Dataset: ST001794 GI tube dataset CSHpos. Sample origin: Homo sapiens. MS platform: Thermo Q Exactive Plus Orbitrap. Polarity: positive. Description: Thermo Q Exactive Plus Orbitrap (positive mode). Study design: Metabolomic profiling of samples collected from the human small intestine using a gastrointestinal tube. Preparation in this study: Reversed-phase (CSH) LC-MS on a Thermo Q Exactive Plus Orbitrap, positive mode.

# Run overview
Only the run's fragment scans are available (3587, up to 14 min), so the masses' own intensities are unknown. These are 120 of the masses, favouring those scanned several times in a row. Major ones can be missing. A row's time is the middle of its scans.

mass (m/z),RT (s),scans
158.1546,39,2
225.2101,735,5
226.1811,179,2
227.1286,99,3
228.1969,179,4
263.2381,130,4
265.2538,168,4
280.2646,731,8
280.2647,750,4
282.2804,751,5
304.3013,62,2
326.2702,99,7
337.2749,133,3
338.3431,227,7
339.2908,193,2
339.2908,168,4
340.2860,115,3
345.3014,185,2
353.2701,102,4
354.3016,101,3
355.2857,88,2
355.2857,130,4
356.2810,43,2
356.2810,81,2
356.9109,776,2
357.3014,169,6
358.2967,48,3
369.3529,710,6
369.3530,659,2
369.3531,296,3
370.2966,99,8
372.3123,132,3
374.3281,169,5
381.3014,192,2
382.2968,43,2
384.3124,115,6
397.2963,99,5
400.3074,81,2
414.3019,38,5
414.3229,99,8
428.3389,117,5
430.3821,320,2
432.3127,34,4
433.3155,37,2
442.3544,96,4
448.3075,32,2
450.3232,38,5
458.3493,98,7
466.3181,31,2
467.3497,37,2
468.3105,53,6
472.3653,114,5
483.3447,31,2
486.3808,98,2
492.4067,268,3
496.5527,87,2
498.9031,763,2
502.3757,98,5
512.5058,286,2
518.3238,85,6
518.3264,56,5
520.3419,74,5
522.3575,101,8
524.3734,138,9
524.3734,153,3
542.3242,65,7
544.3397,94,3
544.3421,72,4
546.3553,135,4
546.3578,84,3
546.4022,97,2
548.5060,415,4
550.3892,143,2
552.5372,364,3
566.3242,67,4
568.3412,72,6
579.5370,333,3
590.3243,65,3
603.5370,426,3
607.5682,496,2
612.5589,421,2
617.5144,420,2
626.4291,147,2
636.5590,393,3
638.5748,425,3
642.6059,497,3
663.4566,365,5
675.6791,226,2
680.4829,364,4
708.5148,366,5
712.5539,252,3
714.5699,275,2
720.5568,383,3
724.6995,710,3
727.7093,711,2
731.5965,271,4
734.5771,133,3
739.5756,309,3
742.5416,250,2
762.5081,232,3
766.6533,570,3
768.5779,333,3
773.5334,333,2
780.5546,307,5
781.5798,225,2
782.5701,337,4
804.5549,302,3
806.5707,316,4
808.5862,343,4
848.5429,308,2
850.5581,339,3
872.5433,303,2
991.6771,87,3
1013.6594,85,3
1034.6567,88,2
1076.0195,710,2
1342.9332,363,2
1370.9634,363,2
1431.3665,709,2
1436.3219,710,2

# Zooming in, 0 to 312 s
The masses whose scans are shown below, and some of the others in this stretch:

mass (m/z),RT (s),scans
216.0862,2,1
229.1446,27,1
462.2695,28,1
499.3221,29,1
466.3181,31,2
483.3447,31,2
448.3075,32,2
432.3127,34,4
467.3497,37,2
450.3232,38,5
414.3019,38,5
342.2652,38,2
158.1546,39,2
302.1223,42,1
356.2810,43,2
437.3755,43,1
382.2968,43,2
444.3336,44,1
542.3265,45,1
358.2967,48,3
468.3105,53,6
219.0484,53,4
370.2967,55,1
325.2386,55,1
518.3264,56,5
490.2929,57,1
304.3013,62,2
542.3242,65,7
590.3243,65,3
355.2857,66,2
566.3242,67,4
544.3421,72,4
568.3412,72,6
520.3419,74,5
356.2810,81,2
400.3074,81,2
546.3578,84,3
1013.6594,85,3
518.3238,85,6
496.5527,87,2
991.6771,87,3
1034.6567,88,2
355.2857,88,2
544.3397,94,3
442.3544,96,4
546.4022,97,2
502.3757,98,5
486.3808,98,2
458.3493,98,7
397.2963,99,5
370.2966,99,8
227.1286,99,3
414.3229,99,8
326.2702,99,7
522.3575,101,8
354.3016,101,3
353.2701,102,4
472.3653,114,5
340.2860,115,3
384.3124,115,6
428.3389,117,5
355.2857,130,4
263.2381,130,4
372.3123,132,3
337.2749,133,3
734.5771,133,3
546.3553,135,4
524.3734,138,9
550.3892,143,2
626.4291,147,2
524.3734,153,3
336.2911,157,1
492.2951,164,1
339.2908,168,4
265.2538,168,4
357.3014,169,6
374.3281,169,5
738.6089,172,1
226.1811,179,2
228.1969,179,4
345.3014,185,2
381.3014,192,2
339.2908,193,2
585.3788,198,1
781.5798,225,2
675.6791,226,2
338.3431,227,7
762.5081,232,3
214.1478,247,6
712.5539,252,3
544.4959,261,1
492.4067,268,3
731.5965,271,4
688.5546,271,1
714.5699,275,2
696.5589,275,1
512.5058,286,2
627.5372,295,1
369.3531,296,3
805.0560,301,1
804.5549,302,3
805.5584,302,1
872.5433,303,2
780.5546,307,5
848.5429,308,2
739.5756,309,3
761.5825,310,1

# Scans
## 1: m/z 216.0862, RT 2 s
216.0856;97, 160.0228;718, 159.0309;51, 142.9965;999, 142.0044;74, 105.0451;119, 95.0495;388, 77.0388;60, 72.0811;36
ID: Precursor loses C4H8 to 160.0228. Fragments with one fitting formula: 105.0451 C6H5N2+, 95.0495 C6H7O+, 77.0388 C6H5+. No confident formula. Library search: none.

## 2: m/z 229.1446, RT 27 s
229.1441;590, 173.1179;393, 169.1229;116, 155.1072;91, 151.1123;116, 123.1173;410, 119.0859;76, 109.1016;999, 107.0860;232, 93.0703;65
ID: Ion C12H21O4+, likely [M+H]+ of C12H20O4; structure open.
Annotated peaks: 93.0703: C7H9+ (loss of C5H12O4); 107.0860: C8H11+ (loss of C4H10O4); 109.1016: C8H13+ (loss of C4H8O4); 119.0859: C9H11+; 123.1173: C9H15+ (loss of C3H6O4); 151.1123: C10H15O+ (loss of C2H6O3); 155.1072: C9H15O2+ (loss of C3H6O2); 169.1229: C10H17O2+ (loss of C2H4O2); 173.1179: C9H17O3+ (loss of C3H4O); 229.1441: precursor

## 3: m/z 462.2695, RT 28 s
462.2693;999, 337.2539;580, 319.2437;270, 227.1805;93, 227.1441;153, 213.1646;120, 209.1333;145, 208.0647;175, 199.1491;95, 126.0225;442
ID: Ion formula probably C26H40NO4S+.
Annotated peaks: 126.0225: C2H8NO3S+; 199.1491: C15H19+; 208.0647: C7H14NO4S+; 209.1333: C16H17+; 213.1646: C16H21+; 227.1441: C16H19O+; 227.1805: C17H23+; 319.2437: C24H31+; 337.2539: C24H33O+ (loss of C2H7NO3S); 462.2693: precursor

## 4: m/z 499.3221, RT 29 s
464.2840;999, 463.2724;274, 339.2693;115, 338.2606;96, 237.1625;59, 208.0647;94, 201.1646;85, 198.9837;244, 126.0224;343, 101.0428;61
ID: Ion C26H47N2O5S+, likely [M+NH4]+ of C26H43NO5S; structure open.
Annotated peaks: 101.0428: C5H9S+; 126.0224: C2H8NO3S+; 201.1646: C15H21+; 208.0647: C7H14NO4S+; 339.2693: C24H35O+; 464.2840: C26H42NO4S+ (loss of H2O + NH3)
Chance of each structure: 0.12 CC(CCC(=O)NCCS(=O)(=O)O)C1CCC2C3CCC4CC(=O)CCC4(C)C3CCC12C as [M+NH4]+ (in silico); 0.04 CC(CCC(=O)NCCS(=O)(=O)O)C1CCC2C3C(O)CC4CC=CCC4(C)C3CCC12C as [M+NH4]+ (in silico); 0.03 CC(CCC(=O)NCCS(=O)(=O)O)C1CCC2C3C(N)CC4CC(O)CCC4(C)C3CCC12C as [M+H]+; 0.81 other

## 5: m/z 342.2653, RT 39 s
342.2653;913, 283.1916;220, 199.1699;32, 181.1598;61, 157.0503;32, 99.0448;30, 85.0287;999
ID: Level 3: CAR 12:1 | C19H35NO4 | [M+H]+.
Annotated peaks: 85.0287: C4H5O2+; 181.1598: C12H21O+ (loss of C7H15NO3); 283.1916: C16H27O4+ (loss of C3H9N); 342.2653: precursor

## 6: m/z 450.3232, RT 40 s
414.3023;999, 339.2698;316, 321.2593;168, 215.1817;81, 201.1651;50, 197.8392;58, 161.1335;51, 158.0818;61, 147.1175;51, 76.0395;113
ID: Ion formula C26H44NO5+; adduct and structure open.
Annotated peaks: 76.0395: C2H6NO2+; 147.1175: C11H15+; 158.0818: C7H12NO3+; 161.1335: C12H17+; 201.1651: C15H21+; 321.2593: C24H33+; 339.2698: C24H35O+; 414.3023: C26H40NO3+ (loss of 2 H2O)

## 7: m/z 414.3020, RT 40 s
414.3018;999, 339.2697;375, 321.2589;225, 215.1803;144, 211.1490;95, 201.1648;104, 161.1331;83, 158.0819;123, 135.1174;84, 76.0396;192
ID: Ion formula C26H40NO3+; adduct and structure open. May be an in-source fragment.
Annotated peaks: 76.0396: C2H6NO2+; 135.1174: C10H15+; 158.0819: C7H12NO3+; 161.1331: C12H17+; 201.1648: C15H21+; 211.1490: C16H19+; 215.1803: C16H23+ (loss of C10H17NO3); 321.2589: C24H33+ (loss of C2H7NO3); 339.2697: C24H35O+ (loss of C2H5NO2); 414.3018: precursor

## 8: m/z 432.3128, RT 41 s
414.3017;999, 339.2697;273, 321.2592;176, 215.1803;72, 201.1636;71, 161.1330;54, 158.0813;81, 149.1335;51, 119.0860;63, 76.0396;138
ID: Ion formula C26H42NO4+; adduct and structure open. May be an in-source fragment.
Annotated peaks: 76.0396: C2H6NO2+; 119.0860: C9H11+; 149.1335: C11H17+; 158.0813: C7H12NO3+; 161.1330: C12H17+; 201.1636: C15H21+; 215.1803: C16H23+; 321.2592: C24H33+; 339.2697: C24H35O+ (loss of C2H7NO3); 414.3017: C26H40NO3+ (loss of H2O)

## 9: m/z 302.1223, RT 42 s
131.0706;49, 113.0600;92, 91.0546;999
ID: Candidate ion formulas, none certain: C17H20NO2S+ 0.52; C11H21NNaO7+ 0.48. The first would be C17H19NO2S as [M+H]+. Assuming C17H20NO2S+: assigned ions: 113.0600 C6H9O2+, 91.0546 C7H7+. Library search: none.

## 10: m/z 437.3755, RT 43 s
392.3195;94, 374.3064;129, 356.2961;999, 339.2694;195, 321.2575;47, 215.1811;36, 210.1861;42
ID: Ion C26H49N2O3+, likely [M+NH4]+ of C26H45NO3; structure open. Class: Steroids and steroid derivatives.
Annotated peaks: 210.1861: C13H24NO+; 356.2961: C24H38NO+; 374.3064: C24H40NO2+

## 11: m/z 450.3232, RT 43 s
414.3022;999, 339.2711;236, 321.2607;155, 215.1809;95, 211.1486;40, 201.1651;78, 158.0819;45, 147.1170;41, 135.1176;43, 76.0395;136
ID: C26H43NO5, [M+H]+: Glycoursodeoxycholic acid or an isomer (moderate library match). CC(CCC(=O)NCC(=O)O)C1CCC2C3C(O)CC4CC(O)CCC4(C)C3CCC12C Could also be glycodeoxycholic acid (CC(CCC(=O)NCC(=O)O)C1CCC2C3CCC4CC(O)CCC4(C)C3CC(O)C12C).
Annotated peaks: 76.0395: C2H6NO2+; 158.0819: C7H12NO3+; 201.1651: C15H21+; 215.1809: C16H23+; 414.3022: C26H40NO3+ (loss of 2 H2O)

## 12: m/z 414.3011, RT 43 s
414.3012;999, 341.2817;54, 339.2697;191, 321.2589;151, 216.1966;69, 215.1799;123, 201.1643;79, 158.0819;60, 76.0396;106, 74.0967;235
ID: Comes out with scan 11, and the two masses fit one molecule, C26H43NO5, as [M+H]+ there and [M+H-2H2O]+ here. The ion is then C26H40NO3+.
Annotated peaks: 74.0967: C4H12N+; 76.0396: C2H6NO2+; 158.0819: C7H12NO3+; 201.1643: C15H21+; 215.1799: C16H23+ (loss of C10H17NO3); 216.1966: C12H26NO2+ (loss of C14H14O); 321.2589: C24H33+ (loss of C2H7NO3); 339.2697: C24H35O+ (loss of C2H5NO2); 414.3012: precursor

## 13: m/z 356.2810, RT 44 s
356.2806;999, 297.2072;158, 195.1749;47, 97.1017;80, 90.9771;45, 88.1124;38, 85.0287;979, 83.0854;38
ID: acylcarnitine; CAR 13:1; C20H37NO4; [M+H]+. The chain is known only by its carbons and double bonds.
Annotated peaks: 85.0287: C4H5O2+; 97.1017: C7H13+; 195.1749: C13H23O+ (loss of C7H15NO3); 297.2072: C17H29O4+ (loss of C3H9N); 356.2806: precursor

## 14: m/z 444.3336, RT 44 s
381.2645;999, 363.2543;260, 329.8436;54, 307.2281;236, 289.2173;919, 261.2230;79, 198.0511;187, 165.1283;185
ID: Candidate ion formulas, none certain: C24H46NO6+ 0.51. Assuming C24H46NO6+: assigned ions: 381.2645 C22H37O5+, 363.2543 C22H35O4+, 165.1283 C11H17O+. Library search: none.

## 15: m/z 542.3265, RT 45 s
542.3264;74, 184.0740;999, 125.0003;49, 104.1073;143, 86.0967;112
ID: [M+H]+ of LPC 20:5, C28H48NO7P (rule-based lipid annotation). The chain is known only by its carbons and double bonds.
Annotated peaks: 86.0967: C5H12N+; 104.1073: C5H14NO+; 125.0003: C2H6O4P+; 184.0740: C5H15NO4P+; 542.3264: precursor

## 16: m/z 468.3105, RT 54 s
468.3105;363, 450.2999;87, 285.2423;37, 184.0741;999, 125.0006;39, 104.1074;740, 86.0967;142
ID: Level 3: LPC 14:0 | C22H46NO7P | [M+H]+.
Annotated peaks: 86.0967: C5H12N+; 104.1074: C5H14NO+; 184.0741: C5H15NO4P+; 450.2999: C22H45NO6P+ (loss of H2O); 468.3105: precursor

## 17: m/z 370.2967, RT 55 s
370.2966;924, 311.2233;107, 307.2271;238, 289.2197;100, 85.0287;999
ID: acylcarnitine; CAR 14:1; C21H39NO4; [M+H]+. Double-bond position and branching are not determined.
Annotated peaks: 85.0287: C4H5O2+; 307.2271: C19H31O3+; 311.2233: C18H31O4+ (loss of C3H9N); 370.2966: precursor

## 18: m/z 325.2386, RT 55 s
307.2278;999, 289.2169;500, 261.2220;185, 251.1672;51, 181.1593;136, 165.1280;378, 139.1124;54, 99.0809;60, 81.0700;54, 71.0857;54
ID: Ion C19H33O4+, likely [M+H]+ of C19H32O4; structure open.
Annotated peaks: 71.0857: C5H11+; 81.0700: C6H9+; 99.0809: C6H11O+; 139.1124: C9H15O+ (loss of C10H18O3); 165.1280: C11H17O+ (loss of C8H16O3); 181.1593: C12H21O+ (loss of C7H12O3); 261.2220: C18H29O+ (loss of CH2O2 + H2O); 289.2169: C19H29O2+ (loss of 2 H2O); 307.2278: C19H31O3+ (loss of H2O)

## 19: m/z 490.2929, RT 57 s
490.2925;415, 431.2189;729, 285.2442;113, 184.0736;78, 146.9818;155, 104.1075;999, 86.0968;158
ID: Elutes with scan 16, and the two masses fit one molecule, C22H46NO7P, as [M+H]+ there and [M+Na]+ here. [M+Na]+ of LPC 14:0, C22H46NO7P; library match, given at the level the spectrum supports.
Annotated peaks: 86.0968: C5H12N+; 104.1075: C5H14NO+; 146.9818: C2H5NaO4P+; 285.2442: C17H33O3+; 431.2189: C19H37NaO7P+ (loss of C3H9N); 490.2925: precursor

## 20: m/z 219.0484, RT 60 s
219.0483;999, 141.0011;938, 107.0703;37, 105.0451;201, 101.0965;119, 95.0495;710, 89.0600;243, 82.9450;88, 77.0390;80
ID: Ion formula C12H11O2S+; adduct and structure open.
Annotated peaks: 77.0390: C6H5+ (loss of C6H6O2S); 95.0495: C6H7O+ (loss of C6H4OS); 141.0011: C6H5O2S+ (loss of C6H6); 219.0483: precursor

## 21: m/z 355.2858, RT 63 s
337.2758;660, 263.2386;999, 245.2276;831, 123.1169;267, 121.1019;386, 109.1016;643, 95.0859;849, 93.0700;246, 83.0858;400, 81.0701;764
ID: Ion formula C21H39O4+; adduct and structure open.
Annotated peaks: 81.0701: C6H9+; 83.0858: C6H11+; 93.0700: C7H9+; 95.0859: C7H11+; 109.1016: C8H13+; 121.1019: C9H13+; 123.1169: C9H15+; 245.2276: C18H29+; 263.2386: C18H31O+ (loss of C3H8O3); 337.2758: C21H37O3+ (loss of H2O)

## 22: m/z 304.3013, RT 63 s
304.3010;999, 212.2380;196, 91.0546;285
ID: Ion formula C21H38N+; adduct and structure open. Class: Benzene and substituted derivatives.
Annotated peaks: 91.0546: C7H7+; 212.2380: C14H30N+ (loss of C7H8); 304.3010: precursor

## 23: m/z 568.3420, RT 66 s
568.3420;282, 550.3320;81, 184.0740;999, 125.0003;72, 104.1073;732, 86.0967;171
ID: [M+H]+ of LPC 22:6, C30H50NO7P (rule-based lipid annotation).
Annotated peaks: 86.0967: C5H12N+; 104.1073: C5H14NO+; 125.0003: C2H6O4P+; 184.0740: C5H15NO4P+; 550.3320: C30H49NO6P+ (loss of H2O); 568.3420: precursor

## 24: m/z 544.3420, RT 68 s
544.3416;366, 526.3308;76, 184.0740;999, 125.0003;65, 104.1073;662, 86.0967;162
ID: [M+H]+ of LPC 20:4, C28H50NO7P (rule-based lipid annotation).
Annotated peaks: 86.0967: C5H12N+; 104.1073: C5H14NO+; 125.0003: C2H6O4P+; 184.0740: C5H15NO4P+; 526.3308: C28H49NO6P+ (loss of H2O); 544.3416: precursor

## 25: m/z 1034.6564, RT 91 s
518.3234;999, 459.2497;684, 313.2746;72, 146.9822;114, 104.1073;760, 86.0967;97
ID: Fragments with one fitting formula: 104.1073 C5H14NO+, 86.0967 C5H12N+. Commonly read as 104.1073 (choline), though other structures fit. No confident formula. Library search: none.

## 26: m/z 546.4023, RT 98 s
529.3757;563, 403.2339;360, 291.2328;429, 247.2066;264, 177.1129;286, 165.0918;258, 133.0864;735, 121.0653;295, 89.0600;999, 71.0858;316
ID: [M+NH4]+ of C29H52O8; a weak lead is CCCCCCCCCc1ccc(OCCOCCOCCOCCOCCOCCOCCO)cc1 or something close to it.
Annotated peaks: 71.0858: C5H11+; 121.0653: C8H9O+; 165.0918: C10H13O2+; 247.2066: C17H27O+; 291.2328: C19H31O2+; 403.2339: C20H35O8+ (loss of C9H21N); 529.3757: C29H53O8+ (loss of NH3)
Chance of each structure for C29H52O8 [M+NH4]+: 0.22 CCCCCCCCCc1ccc(OCCOCCOCCOCCOCCOCCOCCO)cc1; 0.18 CCCCCCC(C)(C)c1ccc(OCCOCCOCCOCCOCCOCCOCCO)cc1; 0.60 other

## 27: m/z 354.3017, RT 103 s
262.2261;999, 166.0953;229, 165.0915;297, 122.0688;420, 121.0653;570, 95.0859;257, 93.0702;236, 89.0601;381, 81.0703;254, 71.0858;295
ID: Ion formula probably C21H40NO3+.
Annotated peaks: 71.0858: C5H11+; 81.0703: C6H9+; 93.0702: C7H9+; 95.0859: C7H11+; 121.0653: C8H9O+; 165.0915: C10H13O2+

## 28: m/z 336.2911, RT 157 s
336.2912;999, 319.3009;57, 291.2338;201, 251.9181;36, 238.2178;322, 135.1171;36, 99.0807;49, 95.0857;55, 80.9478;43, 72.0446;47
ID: Ion formula probably C21H38NO2+. This spectrum alone may not be enough to confirm it.
Annotated peaks: 72.0446: C3H6NO+; 95.0857: C7H11+; 99.0807: C6H11O+; 135.1171: C10H15+; 238.2178: C15H28NO+ (loss of C6H10O); 291.2338: C19H31O2+ (loss of C2H7N); 336.2912: precursor
Chance of each structure for C21H38NO2 [M]+: 0.11 C[N+](C)(CCCCCCCCCCC(O)CO)Cc1ccccc1 (in silico); 0.89 other

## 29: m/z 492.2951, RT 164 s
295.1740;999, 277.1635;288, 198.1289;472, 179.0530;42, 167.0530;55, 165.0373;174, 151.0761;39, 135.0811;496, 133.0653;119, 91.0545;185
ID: Ion formula probably C31H42NO2S+.
Annotated peaks: 91.0545: C7H7+; 133.0653: C9H9O+; 135.0811: C9H11O+; 165.0373: C9H9OS+; 167.0530: C9H11OS+; 179.0530: C10H11OS+; 198.1289: C14H16N+; 277.1635: C17H25OS+; 295.1740: C17H27O2S+ (loss of C14H15N)

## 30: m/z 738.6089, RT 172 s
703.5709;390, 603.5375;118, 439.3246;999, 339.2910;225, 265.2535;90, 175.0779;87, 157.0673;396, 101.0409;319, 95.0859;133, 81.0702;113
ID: Precursor loses H2O + NH3 to 703.5709. Fragments with one fitting formula: 95.0859 C7H11+, 81.0702 C6H9+. No confident formula. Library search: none.

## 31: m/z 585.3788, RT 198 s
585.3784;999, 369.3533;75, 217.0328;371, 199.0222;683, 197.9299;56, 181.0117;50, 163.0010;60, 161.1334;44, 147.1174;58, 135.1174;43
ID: [M+Na]+ of C33H54O7; a weak lead is Cholesterol glucosiduronate, CC(C)CCCC(C)C1CCC2C3CC=C4CC(OC5OC(C(=O)O)C(O)C(O)C5O)CCC4(C)C3CCC12C or something close to it.
Annotated peaks: 135.1174: C10H15+; 147.1174: C11H15+; 161.1334: C12H17+; 163.0010: C6H4NaO4+; 181.0117: C6H6NaO5+; 199.0222: C6H8NaO6+; 217.0328: C6H10NaO7+; 369.3533: C27H45+; 585.3784: precursor

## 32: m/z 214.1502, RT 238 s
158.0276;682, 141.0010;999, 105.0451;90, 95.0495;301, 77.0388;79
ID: No confident formula. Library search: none.

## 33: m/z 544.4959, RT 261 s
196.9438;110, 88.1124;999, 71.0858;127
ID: Ion formula probably C32H66NO5+. This scan alone may not settle the call.
Annotated peaks: 71.0858: C5H11+; 88.1124: C5H14N+

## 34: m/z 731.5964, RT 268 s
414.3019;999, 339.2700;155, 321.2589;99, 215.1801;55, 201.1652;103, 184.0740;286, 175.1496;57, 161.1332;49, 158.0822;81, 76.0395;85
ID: Ion C44H79N2O6+, likely [M+NH4]+ of C44H75NO6; structure open.
Annotated peaks: 76.0395: C2H6NO2+; 158.0822: C7H12NO3+; 161.1332: C12H17+; 175.1496: C13H19+; 201.1652: C15H21+; 215.1801: C16H23+; 321.2589: C24H33+; 339.2700: C24H35O+; 414.3019: C26H40NO3+
Chance of each structure for C44H75NO6 [M+NH4]+: 0.11 CCCCCCCCC=CCCCCCCCC(=O)OC1CCC2(C)C(C1)CC(O)C1C2CCC2(C)C(C(C)CCC(=O)NCC(=O)O)CCC12 (in silico); 0.07 CCCCCCCCC=CCCCCCCCC(=O)OC1CCC2(C)C(CCC3C2CC(O)C2(C)C(C(C)CCC(=O)NCC(=O)O)CCC32)C1 (in silico); 0.82 other

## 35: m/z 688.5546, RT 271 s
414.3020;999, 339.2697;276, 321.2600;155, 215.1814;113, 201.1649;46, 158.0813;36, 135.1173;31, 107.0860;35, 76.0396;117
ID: [M+H]+ of C42H73NO6; a weak lead is CCCCCCCCCCCCCCCC(=O)OC1CCC2(C)C(CCC3C2CC(O)C2(C)C(C(C)CCC(=O)NCC(=O)O)CCC32)C1 or something close to it. Class: Steroids and steroid derivatives.
Annotated peaks: 76.0396: C2H6NO2+; 201.1649: C15H21+; 339.2697: C24H35O+; 414.3020: C26H40NO3+

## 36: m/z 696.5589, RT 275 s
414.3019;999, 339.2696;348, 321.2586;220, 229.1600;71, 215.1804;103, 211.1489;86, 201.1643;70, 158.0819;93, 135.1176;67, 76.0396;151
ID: Appears at about the same time as scan 34, and together they fit one molecule, C44H75NO6, as [M+NH4]+ there and [M+H-H2O]+ here. The ion is then C44H74NO5+.
Annotated peaks: 76.0396: C2H6NO2+; 135.1176: C10H15+; 158.0819: C7H12NO3+; 201.1643: C15H21+; 211.1489: C16H19+; 215.1804: C16H23+; 229.1600: C16H21O+; 321.2586: C24H33+; 339.2696: C24H35O+; 414.3019: C26H40NO3+

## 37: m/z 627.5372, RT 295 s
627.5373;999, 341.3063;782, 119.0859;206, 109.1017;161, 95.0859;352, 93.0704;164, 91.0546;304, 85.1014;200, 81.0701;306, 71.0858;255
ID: Ion formula probably C41H71O4+.
Annotated peaks: 71.0858: C5H11+; 81.0701: C6H9+; 85.1014: C6H13+; 91.0546: C7H7+; 93.0704: C7H9+; 95.0859: C7H11+; 109.1017: C8H13+; 119.0859: C9H11+; 341.3063: C21H41O3+; 627.5373: precursor

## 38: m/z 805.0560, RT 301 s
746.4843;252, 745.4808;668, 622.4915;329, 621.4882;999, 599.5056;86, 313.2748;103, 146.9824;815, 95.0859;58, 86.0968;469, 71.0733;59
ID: Fragments with one fitting formula: 95.0859 C7H11+, 86.0968 C5H12N+. Commonly read as 86.0968 (leucine or isoleucine immonium), though other structures fit. No confident formula. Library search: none.

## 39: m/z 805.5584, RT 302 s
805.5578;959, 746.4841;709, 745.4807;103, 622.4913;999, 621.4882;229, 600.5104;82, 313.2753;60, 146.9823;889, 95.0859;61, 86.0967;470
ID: A weak lead: PC 36:4, C44H80NO8P, [M+Na]+. What was isolated is the M+1 isotope of that ion.

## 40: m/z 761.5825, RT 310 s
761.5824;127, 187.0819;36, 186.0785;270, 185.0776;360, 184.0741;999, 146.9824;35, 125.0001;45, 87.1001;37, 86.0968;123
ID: Ion formula probably C41H82N2O8P+. This ion alone may not settle the call.
Annotated peaks: 86.0968: C5H12N+; 125.0001: C2H6O4P+; 184.0741: C5H15NO4P+; 761.5824: precursor

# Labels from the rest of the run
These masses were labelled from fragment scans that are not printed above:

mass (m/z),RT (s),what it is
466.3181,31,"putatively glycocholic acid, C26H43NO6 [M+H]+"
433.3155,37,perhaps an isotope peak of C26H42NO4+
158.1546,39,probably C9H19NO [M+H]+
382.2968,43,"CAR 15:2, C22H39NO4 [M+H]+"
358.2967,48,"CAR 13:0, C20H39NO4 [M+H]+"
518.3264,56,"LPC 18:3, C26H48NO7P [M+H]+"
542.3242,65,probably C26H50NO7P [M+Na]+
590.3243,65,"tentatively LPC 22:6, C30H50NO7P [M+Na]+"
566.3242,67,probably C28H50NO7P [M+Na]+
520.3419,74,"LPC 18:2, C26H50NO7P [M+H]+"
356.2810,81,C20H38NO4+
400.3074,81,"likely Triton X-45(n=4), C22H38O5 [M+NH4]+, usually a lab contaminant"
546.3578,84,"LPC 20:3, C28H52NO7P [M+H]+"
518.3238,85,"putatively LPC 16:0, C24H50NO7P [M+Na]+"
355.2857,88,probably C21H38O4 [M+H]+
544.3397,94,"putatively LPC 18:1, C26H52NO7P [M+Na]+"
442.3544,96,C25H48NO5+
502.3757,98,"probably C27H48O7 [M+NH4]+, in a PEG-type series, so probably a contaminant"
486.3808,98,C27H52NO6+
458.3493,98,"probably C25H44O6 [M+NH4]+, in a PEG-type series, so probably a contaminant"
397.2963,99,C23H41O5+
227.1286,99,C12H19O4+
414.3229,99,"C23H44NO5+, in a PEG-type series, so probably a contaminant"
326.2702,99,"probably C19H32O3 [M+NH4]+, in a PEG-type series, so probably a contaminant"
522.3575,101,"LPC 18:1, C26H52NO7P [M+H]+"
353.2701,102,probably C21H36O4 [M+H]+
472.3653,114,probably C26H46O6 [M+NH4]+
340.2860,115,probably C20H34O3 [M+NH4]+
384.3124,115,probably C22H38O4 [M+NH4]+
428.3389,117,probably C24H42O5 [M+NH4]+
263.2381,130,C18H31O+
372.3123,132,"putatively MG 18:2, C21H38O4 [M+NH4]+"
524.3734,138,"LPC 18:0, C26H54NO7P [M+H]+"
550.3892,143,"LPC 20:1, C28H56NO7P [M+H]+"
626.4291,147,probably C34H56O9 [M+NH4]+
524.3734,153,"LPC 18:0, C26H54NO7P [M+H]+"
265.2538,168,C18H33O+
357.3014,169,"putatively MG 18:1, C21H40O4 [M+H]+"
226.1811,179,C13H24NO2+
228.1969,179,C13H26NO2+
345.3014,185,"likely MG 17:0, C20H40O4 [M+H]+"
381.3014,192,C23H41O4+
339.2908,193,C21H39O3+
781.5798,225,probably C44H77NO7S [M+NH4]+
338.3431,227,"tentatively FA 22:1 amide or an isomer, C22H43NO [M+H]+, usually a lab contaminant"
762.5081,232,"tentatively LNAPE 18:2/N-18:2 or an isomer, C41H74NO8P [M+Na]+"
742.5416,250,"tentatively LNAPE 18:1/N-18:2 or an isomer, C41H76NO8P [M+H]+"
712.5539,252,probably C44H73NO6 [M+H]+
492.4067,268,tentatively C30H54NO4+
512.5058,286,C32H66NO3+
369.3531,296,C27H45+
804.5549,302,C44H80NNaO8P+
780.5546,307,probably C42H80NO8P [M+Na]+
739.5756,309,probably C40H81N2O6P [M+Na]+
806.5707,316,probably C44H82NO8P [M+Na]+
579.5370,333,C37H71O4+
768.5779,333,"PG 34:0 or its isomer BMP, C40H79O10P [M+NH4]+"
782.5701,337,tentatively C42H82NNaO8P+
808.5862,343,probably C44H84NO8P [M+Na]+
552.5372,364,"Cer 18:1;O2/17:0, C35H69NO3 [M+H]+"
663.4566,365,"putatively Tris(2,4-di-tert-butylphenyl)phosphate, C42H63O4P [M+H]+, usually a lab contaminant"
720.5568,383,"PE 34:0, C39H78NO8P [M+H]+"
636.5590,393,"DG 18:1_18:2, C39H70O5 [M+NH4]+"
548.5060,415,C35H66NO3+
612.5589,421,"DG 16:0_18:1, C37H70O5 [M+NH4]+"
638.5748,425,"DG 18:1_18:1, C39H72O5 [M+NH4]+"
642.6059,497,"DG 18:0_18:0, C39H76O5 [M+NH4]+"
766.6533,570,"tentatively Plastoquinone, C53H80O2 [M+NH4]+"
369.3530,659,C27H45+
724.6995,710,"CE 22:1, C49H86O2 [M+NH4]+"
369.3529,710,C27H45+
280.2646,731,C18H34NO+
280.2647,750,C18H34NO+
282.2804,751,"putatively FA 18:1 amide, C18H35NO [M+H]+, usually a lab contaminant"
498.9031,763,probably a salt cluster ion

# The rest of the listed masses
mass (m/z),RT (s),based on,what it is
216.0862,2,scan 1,not assigned
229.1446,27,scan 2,probably C12H20O4 [M+H]+
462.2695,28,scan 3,tentatively C26H40NO4S+
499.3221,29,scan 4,probably C26H43NO5S [M+NH4]+
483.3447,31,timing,probably [M+NH4]+ of the molecule that gives 466.3181 (putatively glycocholic acid)
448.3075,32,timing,probably [M+H-H2O]+ of the molecule that gives 466.3181 (putatively glycocholic acid)
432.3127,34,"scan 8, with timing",probably [M+H-H2O]+ of the molecule that gives 450.3232 (tentatively Glycoursodeoxycholic acid or an isomer)
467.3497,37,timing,probably [M+NH4]+ of the molecule that gives 450.3232 (tentatively Glycoursodeoxycholic acid or an isomer)
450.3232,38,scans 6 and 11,"tentatively Glycoursodeoxycholic acid or an isomer, C26H43NO5 [M+H]+"
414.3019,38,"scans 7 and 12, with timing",probably [M+H-2H2O]+ of the molecule that gives 450.3232 (tentatively Glycoursodeoxycholic acid or an isomer)
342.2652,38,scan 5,"CAR 12:1, C19H35NO4 [M+H]+"
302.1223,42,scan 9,not assigned
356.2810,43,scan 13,"CAR 13:1, C20H37NO4 [M+H]+"
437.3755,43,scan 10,probably C26H45NO3 [M+NH4]+
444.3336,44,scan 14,not assigned
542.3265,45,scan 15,"LPC 20:5, C28H48NO7P [M+H]+"
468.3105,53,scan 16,"LPC 14:0, C22H46NO7P [M+H]+"
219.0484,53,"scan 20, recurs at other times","C12H11O2S+ (perhaps background, or a peak's tail)"
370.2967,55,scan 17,"CAR 14:1, C21H39NO4 [M+H]+"
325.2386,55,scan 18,probably C19H32O4 [M+H]+
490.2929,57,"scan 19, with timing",probably [M+Na]+ of the molecule that gives 468.3105 (LPC 14:0)
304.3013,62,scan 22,C21H38N+
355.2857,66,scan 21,C21H39O4+
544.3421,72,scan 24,"LPC 20:4, C28H50NO7P [M+H]+"
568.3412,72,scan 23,"LPC 22:6, C30H50NO7P [M+H]+"
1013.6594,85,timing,probably [2M+Na]+ of the molecule that gives 518.3238 (putatively LPC 16:0)
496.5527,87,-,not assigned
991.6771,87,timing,probably [2M+H]+ of the molecule that gives 518.3238 (putatively LPC 16:0)
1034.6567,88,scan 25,not assigned
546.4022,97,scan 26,"tentatively CCCCCCCCCc1ccc(OCCOCCOCCOCCOCCOCCOCCO)cc1 or an isomer, C29H52O8 [M+NH4]+, usually a lab contaminant"
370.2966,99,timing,probably [M+NH4]+ of the molecule that gives 353.2701 (C21H36O4)
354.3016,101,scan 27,tentatively C21H40NO3+
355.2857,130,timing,probably [M+H]+ of the molecule that gives 372.3123 (putatively MG 18:2)
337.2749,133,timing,probably [M+H-H2O]+ of the molecule that gives 372.3123 (putatively MG 18:2)
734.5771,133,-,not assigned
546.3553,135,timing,probably [M+Na]+ of the molecule that gives 524.3734 (LPC 18:0)
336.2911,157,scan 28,tentatively C21H38NO2+
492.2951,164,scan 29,tentatively C31H42NO2S+
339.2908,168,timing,probably [M+H-H2O]+ of the molecule that gives 357.3014 (putatively MG 18:1)
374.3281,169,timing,probably [M+NH4]+ of the molecule that gives 357.3014 (putatively MG 18:1)
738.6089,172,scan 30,not assigned
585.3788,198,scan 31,"tentatively Cholesterol glucosiduronate or an isomer, C33H54O7 [M+Na]+"
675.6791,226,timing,"probably [2M+H]+ of the molecule that gives 338.3431 (tentatively FA 22:1 amide or an isomer), usually a lab contaminant"
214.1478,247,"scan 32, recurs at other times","not assigned (perhaps background, or a peak's tail)"
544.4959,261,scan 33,tentatively C32H66NO5+
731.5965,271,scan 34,probably C44H75NO6 [M+NH4]+
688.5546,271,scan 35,"tentatively CCCCCCCCCCCCCCCC(=O)OC1CCC2(C)C(CCC3C2CC(O)C2(C)C(C(C)CCC(=O)NCC(=O)O)CCC32)C1 or an isomer, C42H73NO6 [M+H]+"
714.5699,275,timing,probably [M+H]+ of the molecule that gives 731.5965 (C44H75NO6)
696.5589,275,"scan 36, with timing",probably [M+H-H2O]+ of the molecule that gives 731.5965 (C44H75NO6)
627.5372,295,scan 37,tentatively C41H71O4+
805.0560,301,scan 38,not assigned
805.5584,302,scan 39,perhaps an isotope peak of C44H80NNaO8P+
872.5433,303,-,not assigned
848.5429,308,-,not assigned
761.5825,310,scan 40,tentatively C41H82N2O8P+
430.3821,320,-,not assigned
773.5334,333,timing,probably [M+Na]+ of the molecule that gives 768.5779 (PG 34:0 or its isomer BMP)
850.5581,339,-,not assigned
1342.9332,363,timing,"probably [2M+NH4]+ of the molecule that gives 663.4566 (putatively Tris(2,4-di-tert-butylphenyl)phosphate), usually a lab contaminant"
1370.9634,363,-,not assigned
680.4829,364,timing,"probably [M+NH4]+ of the molecule that gives 663.4566 (putatively Tris(2,4-di-tert-butylphenyl)phosphate), usually a lab contaminant"
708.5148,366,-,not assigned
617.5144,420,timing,probably [M+Na]+ of the molecule that gives 612.5589 (DG 16:0_18:1)
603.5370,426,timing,probably [M+H-H2O]+ of the molecule that gives 638.5748 (DG 18:1_18:1)
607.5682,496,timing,probably [M+H-H2O]+ of the molecule that gives 642.6059 (DG 18:0_18:0)
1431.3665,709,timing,probably [2M+NH4]+ of the molecule that gives 724.6995 (CE 22:1)
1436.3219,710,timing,probably [2M+Na]+ of the molecule that gives 724.6995 (CE 22:1)
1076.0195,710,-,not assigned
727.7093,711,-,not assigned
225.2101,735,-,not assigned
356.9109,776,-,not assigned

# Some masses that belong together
- At 31 s, 3 masses probably come from one molecule, putatively glycocholic acid (C26H43NO6): 466.3181 [M+H]+, 483.3447 [M+NH4]+ and 448.3075 [M+H-H2O]+.
- At 38 s, 4 masses probably come from one molecule, tentatively Glycoursodeoxycholic acid or an isomer (C26H43NO5): 450.3232 [M+H]+, 467.3497 [M+NH4]+, 432.3127 [M+H-H2O]+ and 414.3019 [M+H-2H2O]+.
- At 53 s, 2 masses probably come from one molecule, LPC 14:0 (C22H46NO7P): 468.3105 [M+H]+ and 490.2929 [M+Na]+.
- At 85 s, 3 masses probably come from one molecule, putatively LPC 16:0 (C24H50NO7P): 518.3238 [M+Na]+, 991.6771 [2M+H]+ and 1013.6594 [2M+Na]+.
- At 102 s, 2 masses probably come from one molecule, C21H36O4: 353.2701 [M+H]+ and 370.2966 [M+NH4]+.
- At 132 s, 3 masses probably come from one molecule, putatively MG 18:2 (C21H38O4): 372.3123 [M+NH4]+, 355.2857 [M+H]+ and 337.2749 [M+H-H2O]+.
- At 138 s, 2 masses probably come from one molecule, LPC 18:0 (C26H54NO7P): 524.3734 [M+H]+ and 546.3553 [M+Na]+.
- At 169 s, 3 masses probably come from one molecule, putatively MG 18:1 (C21H40O4): 357.3014 [M+H]+, 374.3281 [M+NH4]+ and 339.2908 [M+H-H2O]+.
- At 227 s, 2 masses probably come from one molecule, tentatively FA 22:1 amide or an isomer (C22H43NO), usually a lab contaminant: 338.3431 [M+H]+ and 675.6791 [2M+H]+.
- At 271 s, 3 masses probably come from one molecule, C44H75NO6: 731.5965 [M+NH4]+, 714.5699 [M+H]+ and 696.5589 [M+H-H2O]+.
- At 333 s, 2 masses probably come from one molecule, PG 34:0 or its isomer BMP (C40H79O10P): 768.5779 [M+NH4]+ and 773.5334 [M+Na]+.
- At 365 s, 3 masses probably come from one molecule, putatively Tris(2,4-di-tert-butylphenyl)phosphate (C42H63O4P), usually a lab contaminant: 663.4566 [M+H]+, 680.4829 [M+NH4]+ and 1342.9332 [2M+NH4]+.
- At 421 s, 2 masses probably come from one molecule, DG 16:0_18:1 (C37H70O5): 612.5589 [M+NH4]+ and 617.5144 [M+Na]+.
- At 425 s, 2 masses probably come from one molecule, DG 18:1_18:1 (C39H72O5): 638.5748 [M+NH4]+ and 603.5370 [M+H-H2O]+.
- At 497 s, 2 masses probably come from one molecule, DG 18:0_18:0 (C39H76O5): 642.6059 [M+NH4]+ and 607.5682 [M+H-H2O]+.
- At 710 s, 3 masses probably come from one molecule, CE 22:1 (C49H86O2): 724.6995 [M+NH4]+, 1436.3219 [2M+Na]+ and 1431.3665 [2M+NH4]+.